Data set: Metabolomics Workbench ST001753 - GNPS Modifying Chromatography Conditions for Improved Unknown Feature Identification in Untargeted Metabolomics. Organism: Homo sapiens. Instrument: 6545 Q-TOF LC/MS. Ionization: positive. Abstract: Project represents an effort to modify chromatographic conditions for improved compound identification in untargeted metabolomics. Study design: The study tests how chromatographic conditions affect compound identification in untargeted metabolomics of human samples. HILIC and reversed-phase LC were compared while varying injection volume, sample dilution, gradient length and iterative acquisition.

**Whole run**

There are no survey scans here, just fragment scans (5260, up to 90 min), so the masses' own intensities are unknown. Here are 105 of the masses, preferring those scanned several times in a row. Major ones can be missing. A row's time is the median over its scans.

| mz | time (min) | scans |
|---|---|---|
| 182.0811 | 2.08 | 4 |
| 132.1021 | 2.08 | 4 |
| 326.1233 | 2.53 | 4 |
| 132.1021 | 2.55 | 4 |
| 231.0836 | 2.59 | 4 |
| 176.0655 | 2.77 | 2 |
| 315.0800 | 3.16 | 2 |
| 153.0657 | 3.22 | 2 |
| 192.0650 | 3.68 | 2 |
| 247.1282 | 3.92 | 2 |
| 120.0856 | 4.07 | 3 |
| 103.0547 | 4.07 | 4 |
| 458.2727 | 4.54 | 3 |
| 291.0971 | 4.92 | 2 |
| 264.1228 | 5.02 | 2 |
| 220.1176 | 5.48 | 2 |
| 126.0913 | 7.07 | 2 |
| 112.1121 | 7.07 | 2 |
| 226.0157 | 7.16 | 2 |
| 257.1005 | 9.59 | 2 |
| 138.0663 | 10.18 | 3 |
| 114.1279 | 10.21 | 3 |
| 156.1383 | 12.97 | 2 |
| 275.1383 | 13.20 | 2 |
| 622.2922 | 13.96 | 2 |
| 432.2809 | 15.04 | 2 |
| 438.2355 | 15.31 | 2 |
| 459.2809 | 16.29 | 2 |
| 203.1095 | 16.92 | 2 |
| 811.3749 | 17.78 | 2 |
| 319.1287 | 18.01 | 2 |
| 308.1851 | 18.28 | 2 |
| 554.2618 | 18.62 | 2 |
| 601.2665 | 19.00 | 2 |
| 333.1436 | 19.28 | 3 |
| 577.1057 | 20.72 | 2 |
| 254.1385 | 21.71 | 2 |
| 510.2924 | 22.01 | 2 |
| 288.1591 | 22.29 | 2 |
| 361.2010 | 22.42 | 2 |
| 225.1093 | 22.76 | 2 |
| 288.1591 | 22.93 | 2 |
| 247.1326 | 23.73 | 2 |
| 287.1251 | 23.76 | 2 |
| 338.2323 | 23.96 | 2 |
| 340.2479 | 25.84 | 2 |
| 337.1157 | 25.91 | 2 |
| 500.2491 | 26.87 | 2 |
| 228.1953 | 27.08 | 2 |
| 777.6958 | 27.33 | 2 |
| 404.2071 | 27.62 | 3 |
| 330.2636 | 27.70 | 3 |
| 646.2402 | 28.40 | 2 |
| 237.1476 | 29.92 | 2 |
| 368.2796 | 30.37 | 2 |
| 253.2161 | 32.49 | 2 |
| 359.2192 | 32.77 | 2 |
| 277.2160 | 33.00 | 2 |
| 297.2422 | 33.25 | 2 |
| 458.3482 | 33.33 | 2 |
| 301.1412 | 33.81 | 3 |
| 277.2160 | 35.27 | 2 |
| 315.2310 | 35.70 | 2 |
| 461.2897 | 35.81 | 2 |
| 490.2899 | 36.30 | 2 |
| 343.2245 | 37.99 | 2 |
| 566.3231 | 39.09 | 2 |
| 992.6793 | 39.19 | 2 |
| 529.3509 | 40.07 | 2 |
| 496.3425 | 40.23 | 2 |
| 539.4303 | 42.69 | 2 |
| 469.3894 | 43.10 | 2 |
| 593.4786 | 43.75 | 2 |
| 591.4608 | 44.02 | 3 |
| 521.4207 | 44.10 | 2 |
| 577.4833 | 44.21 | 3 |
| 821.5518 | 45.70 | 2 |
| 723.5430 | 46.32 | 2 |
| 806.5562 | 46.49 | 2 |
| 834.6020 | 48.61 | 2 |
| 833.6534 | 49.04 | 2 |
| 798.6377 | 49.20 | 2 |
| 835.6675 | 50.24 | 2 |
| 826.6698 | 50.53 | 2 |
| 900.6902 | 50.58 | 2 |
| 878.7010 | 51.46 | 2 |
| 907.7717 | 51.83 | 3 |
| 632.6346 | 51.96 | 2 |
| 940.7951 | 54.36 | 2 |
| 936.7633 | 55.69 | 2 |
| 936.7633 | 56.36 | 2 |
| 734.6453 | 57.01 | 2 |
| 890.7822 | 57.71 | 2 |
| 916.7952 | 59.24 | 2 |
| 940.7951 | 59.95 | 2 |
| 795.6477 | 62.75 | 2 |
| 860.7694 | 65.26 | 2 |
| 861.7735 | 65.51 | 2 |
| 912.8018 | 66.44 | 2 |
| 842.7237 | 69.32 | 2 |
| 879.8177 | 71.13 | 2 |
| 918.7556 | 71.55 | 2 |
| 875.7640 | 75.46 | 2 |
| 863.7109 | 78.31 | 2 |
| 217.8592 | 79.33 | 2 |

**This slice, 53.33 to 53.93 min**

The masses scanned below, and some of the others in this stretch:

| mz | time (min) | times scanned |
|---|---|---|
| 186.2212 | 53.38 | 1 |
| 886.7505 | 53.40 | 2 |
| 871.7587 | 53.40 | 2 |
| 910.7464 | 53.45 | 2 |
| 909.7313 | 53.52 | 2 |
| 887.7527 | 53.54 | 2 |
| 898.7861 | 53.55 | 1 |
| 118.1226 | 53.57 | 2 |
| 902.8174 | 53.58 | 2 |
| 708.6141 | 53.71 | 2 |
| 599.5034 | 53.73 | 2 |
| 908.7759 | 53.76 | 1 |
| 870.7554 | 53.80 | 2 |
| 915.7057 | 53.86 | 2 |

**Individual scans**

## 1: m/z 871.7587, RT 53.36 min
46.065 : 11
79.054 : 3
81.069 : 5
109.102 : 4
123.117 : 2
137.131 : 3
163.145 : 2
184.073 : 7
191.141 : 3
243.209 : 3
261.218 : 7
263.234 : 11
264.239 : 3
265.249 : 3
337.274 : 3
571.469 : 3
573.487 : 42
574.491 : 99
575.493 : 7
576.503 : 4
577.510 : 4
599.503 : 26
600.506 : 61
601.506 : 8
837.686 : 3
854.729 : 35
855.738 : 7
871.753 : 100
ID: Mass differences fit NH3 to 854.729. Small ions: 46.065 C2H8N+.

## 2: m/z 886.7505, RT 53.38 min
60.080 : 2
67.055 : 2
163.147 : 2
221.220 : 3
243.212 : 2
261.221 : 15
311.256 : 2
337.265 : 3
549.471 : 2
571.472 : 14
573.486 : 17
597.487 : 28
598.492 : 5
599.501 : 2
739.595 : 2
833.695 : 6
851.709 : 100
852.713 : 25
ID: Likely formula C55H96O7 ([M+NH4]+, ion C55H100NO7+).
Peak formulas, by exact mass: 261.221 C18H29O+; 571.472 C37H63O4+; 573.486 C37H65O4+; 597.487 C39H65O4+; 851.709 C55H95O6+ (H2O + NH3 lost)

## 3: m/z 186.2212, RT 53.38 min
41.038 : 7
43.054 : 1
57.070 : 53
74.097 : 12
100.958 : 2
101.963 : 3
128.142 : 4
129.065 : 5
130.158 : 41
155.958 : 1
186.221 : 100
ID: The ion is C12H28N+. Likely class: Organonitrogen compounds.
Peak formulas, by exact mass: 41.038 C3H5+; 57.070 C4H9+ (C8H19N lost); 74.097 C4H12N+ (C8H16 lost); 128.142 C8H18N+ (C4H10 lost); 130.158 C8H20N+ (C4H8 lost); 186.221 C12H28N+ precursor

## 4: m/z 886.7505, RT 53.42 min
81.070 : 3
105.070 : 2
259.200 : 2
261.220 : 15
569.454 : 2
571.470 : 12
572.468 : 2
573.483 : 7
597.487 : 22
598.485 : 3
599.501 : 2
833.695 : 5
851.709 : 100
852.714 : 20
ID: Likely formula C55H96O7 ([M+NH4]+, ion C55H100NO7+).
Peak formulas, by exact mass: 261.220 C18H29O+; 571.470 C37H63O4+; 597.487 C39H65O4+; 851.709 C55H95O6+ (H2O + NH3 lost)

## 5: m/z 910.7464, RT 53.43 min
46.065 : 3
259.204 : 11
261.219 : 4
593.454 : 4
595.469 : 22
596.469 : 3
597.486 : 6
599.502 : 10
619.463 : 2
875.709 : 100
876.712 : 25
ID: Tentative composition C57H100NO7+.
Peak formulas, by exact mass: 259.204 C18H27O+; 595.469 C39H63O4+; 597.486 C39H65O4+; 599.502 C39H67O4+; 875.709 C57H95O6+ (H2O + NH3 lost)

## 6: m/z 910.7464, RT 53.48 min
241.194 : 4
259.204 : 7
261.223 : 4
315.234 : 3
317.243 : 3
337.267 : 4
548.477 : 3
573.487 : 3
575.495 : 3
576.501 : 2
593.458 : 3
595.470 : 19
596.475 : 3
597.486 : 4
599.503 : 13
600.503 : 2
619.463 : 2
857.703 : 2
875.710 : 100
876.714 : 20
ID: Tentative composition C57H100NO7+.
Peak formulas, by exact mass: 259.204 C18H27O+; 595.470 C39H63O4+; 599.503 C39H67O4+; 875.710 C57H95O6+ (H2O + NH3 lost)

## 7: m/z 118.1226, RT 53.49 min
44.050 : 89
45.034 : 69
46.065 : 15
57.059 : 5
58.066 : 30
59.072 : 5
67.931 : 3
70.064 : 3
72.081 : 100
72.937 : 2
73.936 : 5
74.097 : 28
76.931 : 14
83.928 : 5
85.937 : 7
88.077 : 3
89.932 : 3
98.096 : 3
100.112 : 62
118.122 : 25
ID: [M+H]+, C6H15NO, CCN(CC)CCO, N,N-Diethylethanolamine [level 2].
Peak formulas, by exact mass: 44.050 C2H6N+ (C4H10O lost); 45.034 C2H5O+ (C4H11N lost); 46.065 C2H8N+ (C4H8O lost); 70.064 C4H8N+; 72.081 C4H10N+ (C2H6O lost); 74.097 C4H12N+ (C2H4O lost); 100.112 C6H14N+ (H2O lost); 118.122 C6H16NO+ precursor

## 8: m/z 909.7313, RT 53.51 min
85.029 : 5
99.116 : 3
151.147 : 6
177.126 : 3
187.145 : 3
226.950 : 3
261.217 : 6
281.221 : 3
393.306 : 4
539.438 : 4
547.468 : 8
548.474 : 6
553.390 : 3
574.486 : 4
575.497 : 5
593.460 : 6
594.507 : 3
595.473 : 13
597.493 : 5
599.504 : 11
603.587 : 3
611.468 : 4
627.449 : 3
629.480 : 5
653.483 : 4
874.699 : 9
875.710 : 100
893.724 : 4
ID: Tentative composition C61H97O5+.

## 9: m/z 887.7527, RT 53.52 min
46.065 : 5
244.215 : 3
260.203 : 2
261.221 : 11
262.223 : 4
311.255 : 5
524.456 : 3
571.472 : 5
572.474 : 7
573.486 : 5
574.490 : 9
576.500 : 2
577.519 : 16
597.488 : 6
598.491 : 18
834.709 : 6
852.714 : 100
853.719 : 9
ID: Mass differences fit H2O + NH3 to 852.714. Small ions: 46.065 C2H8N+.

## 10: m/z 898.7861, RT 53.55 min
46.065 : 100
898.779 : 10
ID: Tentative composition C57H104NO6+.

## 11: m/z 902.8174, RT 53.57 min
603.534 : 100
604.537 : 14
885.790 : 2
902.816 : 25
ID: [M+NH4]+ of TG 54:3, C57H104O6 (rule-based lipid annotation). Sum composition; the individual chains are not resolved.
Peak formulas, by exact mass: 603.534 C39H71O4+; 902.816 C57H108NO6+ precursor

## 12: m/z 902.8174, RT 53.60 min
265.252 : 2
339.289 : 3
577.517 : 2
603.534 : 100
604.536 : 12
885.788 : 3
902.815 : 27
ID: Level 3: TG 54:3 | C57H104O6 | [M+NH4]+. Sum composition; the individual chains are not resolved.
Peak formulas, by exact mass: 603.534 C39H71O4+; 902.815 C57H108NO6+ precursor

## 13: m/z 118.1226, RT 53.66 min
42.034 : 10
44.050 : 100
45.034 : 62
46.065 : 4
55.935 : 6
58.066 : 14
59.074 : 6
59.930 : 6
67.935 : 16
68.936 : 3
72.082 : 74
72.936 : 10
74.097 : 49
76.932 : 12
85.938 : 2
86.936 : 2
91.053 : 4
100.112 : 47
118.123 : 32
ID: [M+H]+ of C6H15NO, probably N,N-Diethylethanolamine, CCN(CC)CCO. This scan alone may not settle the call.
Peak formulas, by exact mass: 42.034 C2H4N+; 44.050 C2H6N+ (C4H10O lost); 45.034 C2H5O+ (C4H11N lost); 58.066 C3H8N+ (C3H8O lost); 72.082 C4H10N+ (C2H6O lost); 74.097 C4H12N+ (C2H4O lost); 100.112 C6H14N+ (H2O lost); 118.123 C6H16NO+ precursor
Ranked candidates for C6H15NO [M+H]+: 0.85 N,N-Diethylethanolamine, CCN(CC)CCO; 0.15 none of these

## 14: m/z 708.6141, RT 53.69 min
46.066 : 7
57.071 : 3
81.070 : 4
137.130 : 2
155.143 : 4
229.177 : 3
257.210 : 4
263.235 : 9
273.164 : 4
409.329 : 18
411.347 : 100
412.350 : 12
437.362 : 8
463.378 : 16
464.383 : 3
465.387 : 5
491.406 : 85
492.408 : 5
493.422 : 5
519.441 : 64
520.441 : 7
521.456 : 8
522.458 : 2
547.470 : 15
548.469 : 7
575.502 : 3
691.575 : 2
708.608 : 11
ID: Level 3: TG 40:2 | C43H78O6 | [M+NH4]+.
Peak formulas, by exact mass: 46.066 C2H8N+; 81.070 C6H9+; 263.235 C18H31O+; 409.329 C25H45O4+; 411.347 C25H47O4+; 437.362 C27H49O4+; 463.378 C29H51O4+; 491.406 C31H55O4+; 493.422 C31H57O4+; 519.441 C33H59O4+ (C10H23NO2 lost); 521.456 C33H61O4+ (C10H21NO2 lost); 547.470 C35H63O4+ (C8H19NO2 lost); 548.469 C34H62NO4+ (C9H20O2 lost); 708.608 C43H82NO6+ precursor

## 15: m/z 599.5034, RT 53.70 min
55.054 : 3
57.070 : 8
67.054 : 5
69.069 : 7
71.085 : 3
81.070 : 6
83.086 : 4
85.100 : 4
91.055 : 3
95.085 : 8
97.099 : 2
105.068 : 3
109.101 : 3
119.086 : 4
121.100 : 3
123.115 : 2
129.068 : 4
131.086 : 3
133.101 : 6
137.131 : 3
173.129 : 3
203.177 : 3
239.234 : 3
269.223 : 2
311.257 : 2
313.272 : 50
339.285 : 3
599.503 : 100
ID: Tentative composition C39H67O4+. This scan alone may not settle the call.
Peak formulas, by exact mass: 55.054 C4H7+; 57.070 C4H9+; 67.054 C5H7+; 69.069 C5H9+; 71.085 C5H11+; 81.070 C6H9+; 83.086 C6H11+; 85.100 C6H13+; 91.055 C7H7+; 95.085 C7H11+; 109.101 C8H13+; 119.086 C9H11+; 131.086 C10H11+; 133.101 C10H13+; 311.257 C19H35O3+; 313.272 C19H37O3+; 599.503 C39H67O4+ precursor

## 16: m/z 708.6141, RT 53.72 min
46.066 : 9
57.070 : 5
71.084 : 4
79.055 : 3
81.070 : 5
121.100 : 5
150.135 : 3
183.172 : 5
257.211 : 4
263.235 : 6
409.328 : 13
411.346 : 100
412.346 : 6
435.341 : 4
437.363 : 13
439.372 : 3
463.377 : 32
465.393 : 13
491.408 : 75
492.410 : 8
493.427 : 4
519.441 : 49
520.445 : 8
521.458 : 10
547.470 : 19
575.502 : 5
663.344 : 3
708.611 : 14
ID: [M+NH4]+ of TG 40:2, C43H78O6 (rule-based lipid annotation).
Peak formulas, by exact mass: 46.066 C2H8N+; 57.070 C4H9+; 81.070 C6H9+; 257.211 C15H29O3+; 409.328 C25H45O4+; 411.346 C25H47O4+; 437.363 C27H49O4+; 463.377 C29H51O4+; 465.393 C29H53O4+; 491.408 C31H55O4+; 519.441 C33H59O4+ (C10H23NO2 lost); 547.470 C35H63O4+ (C8H19NO2 lost); 575.502 C37H67O4+ (C6H15NO2 lost); 708.611 C43H82NO6+ precursor

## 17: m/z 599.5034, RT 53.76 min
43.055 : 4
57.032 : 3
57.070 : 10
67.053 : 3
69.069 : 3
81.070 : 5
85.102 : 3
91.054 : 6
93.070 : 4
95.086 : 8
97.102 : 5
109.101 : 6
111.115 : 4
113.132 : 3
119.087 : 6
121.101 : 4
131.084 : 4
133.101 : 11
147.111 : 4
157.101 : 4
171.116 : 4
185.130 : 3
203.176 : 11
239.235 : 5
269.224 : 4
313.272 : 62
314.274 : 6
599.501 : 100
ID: Tentative composition C39H67O4+.
Peak formulas, by exact mass: 43.055 C3H7+; 57.070 C4H9+; 67.053 C5H7+; 69.069 C5H9+; 81.070 C6H9+; 85.102 C6H13+; 91.054 C7H7+; 93.070 C7H9+; 95.086 C7H11+; 97.102 C7H13+; 109.101 C8H13+; 113.132 C8H17+; 121.101 C9H13+; 131.084 C10H11+; 133.101 C10H13+; 157.101 C12H13+; 171.116 C13H15+; 313.272 C19H37O3+; 599.501 C39H67O4+ precursor

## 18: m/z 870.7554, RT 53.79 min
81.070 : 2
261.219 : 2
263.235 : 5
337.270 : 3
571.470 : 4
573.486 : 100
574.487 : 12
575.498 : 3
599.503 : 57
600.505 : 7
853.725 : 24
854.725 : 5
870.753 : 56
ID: [M+NH4]+ of TG 52:5, C55H96O6 (rule-based lipid annotation). Only the total of carbons and double bonds is known.
Peak formulas, by exact mass: 263.235 C18H31O+; 571.470 C37H63O4+; 573.486 C37H65O4+; 599.503 C39H67O4+; 853.725 C55H97O6+ (NH3 lost); 854.725 C54H96NO6+ (CH4 lost); 870.753 C55H100NO6+ precursor

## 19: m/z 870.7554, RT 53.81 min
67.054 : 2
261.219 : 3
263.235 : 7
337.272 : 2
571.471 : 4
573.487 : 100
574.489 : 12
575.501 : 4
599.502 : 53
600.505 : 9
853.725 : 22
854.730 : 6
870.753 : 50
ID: triacylglycerol; TG 52:5; C55H96O6; [M+NH4]+.
Peak formulas, by exact mass: 263.235 C18H31O+; 571.471 C37H63O4+; 573.487 C37H65O4+; 599.502 C39H67O4+; 853.725 C55H97O6+ (NH3 lost); 870.753 C55H100NO6+ precursor

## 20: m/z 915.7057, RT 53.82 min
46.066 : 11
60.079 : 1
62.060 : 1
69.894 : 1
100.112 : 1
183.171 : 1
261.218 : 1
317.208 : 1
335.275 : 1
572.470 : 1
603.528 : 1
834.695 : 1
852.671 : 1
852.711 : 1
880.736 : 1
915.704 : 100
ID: Tentative composition C57H96NaO7+.

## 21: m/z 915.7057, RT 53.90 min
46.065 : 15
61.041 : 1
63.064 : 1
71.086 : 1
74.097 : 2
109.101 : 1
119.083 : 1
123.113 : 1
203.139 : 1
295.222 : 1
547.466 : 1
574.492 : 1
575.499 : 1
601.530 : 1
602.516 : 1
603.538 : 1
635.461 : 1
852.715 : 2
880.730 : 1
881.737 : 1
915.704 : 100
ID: Small ions: 109.101 C8H13+, 74.097 C4H12N+, 71.086 C5H11+, 46.065 C2H8N+.

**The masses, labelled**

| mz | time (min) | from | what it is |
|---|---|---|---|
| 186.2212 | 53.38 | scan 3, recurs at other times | C12H28N+ (perhaps background, or a peak's tail) |
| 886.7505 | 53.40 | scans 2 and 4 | probably C55H96O7 [M+NH4]+ |
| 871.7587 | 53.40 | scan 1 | unassigned |
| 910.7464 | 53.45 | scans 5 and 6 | tentatively C57H100NO7+ |
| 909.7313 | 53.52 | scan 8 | tentatively C61H97O5+ |
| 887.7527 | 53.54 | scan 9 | unassigned |
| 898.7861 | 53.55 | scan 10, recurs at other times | tentatively C57H104NO6+ (perhaps background, or a peak's tail) |
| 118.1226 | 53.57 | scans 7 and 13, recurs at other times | putatively N,N-Diethylethanolamine, C6H15NO [M+H]+, usually a lab contaminant (perhaps background, or a peak's tail) |
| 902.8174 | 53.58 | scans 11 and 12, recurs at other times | TG 54:3, C57H104O6 [M+NH4]+ (perhaps background, or a peak's tail) |
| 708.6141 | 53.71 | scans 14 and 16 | TG 40:2, C43H78O6 [M+NH4]+ |
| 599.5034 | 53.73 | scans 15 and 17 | tentatively C39H67O4+ |
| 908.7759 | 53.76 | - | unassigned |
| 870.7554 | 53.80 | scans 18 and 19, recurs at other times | TG 52:5, C55H96O6 [M+NH4]+ (perhaps background, or a peak's tail) |
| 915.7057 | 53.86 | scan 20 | tentatively C57H96NaO7+ |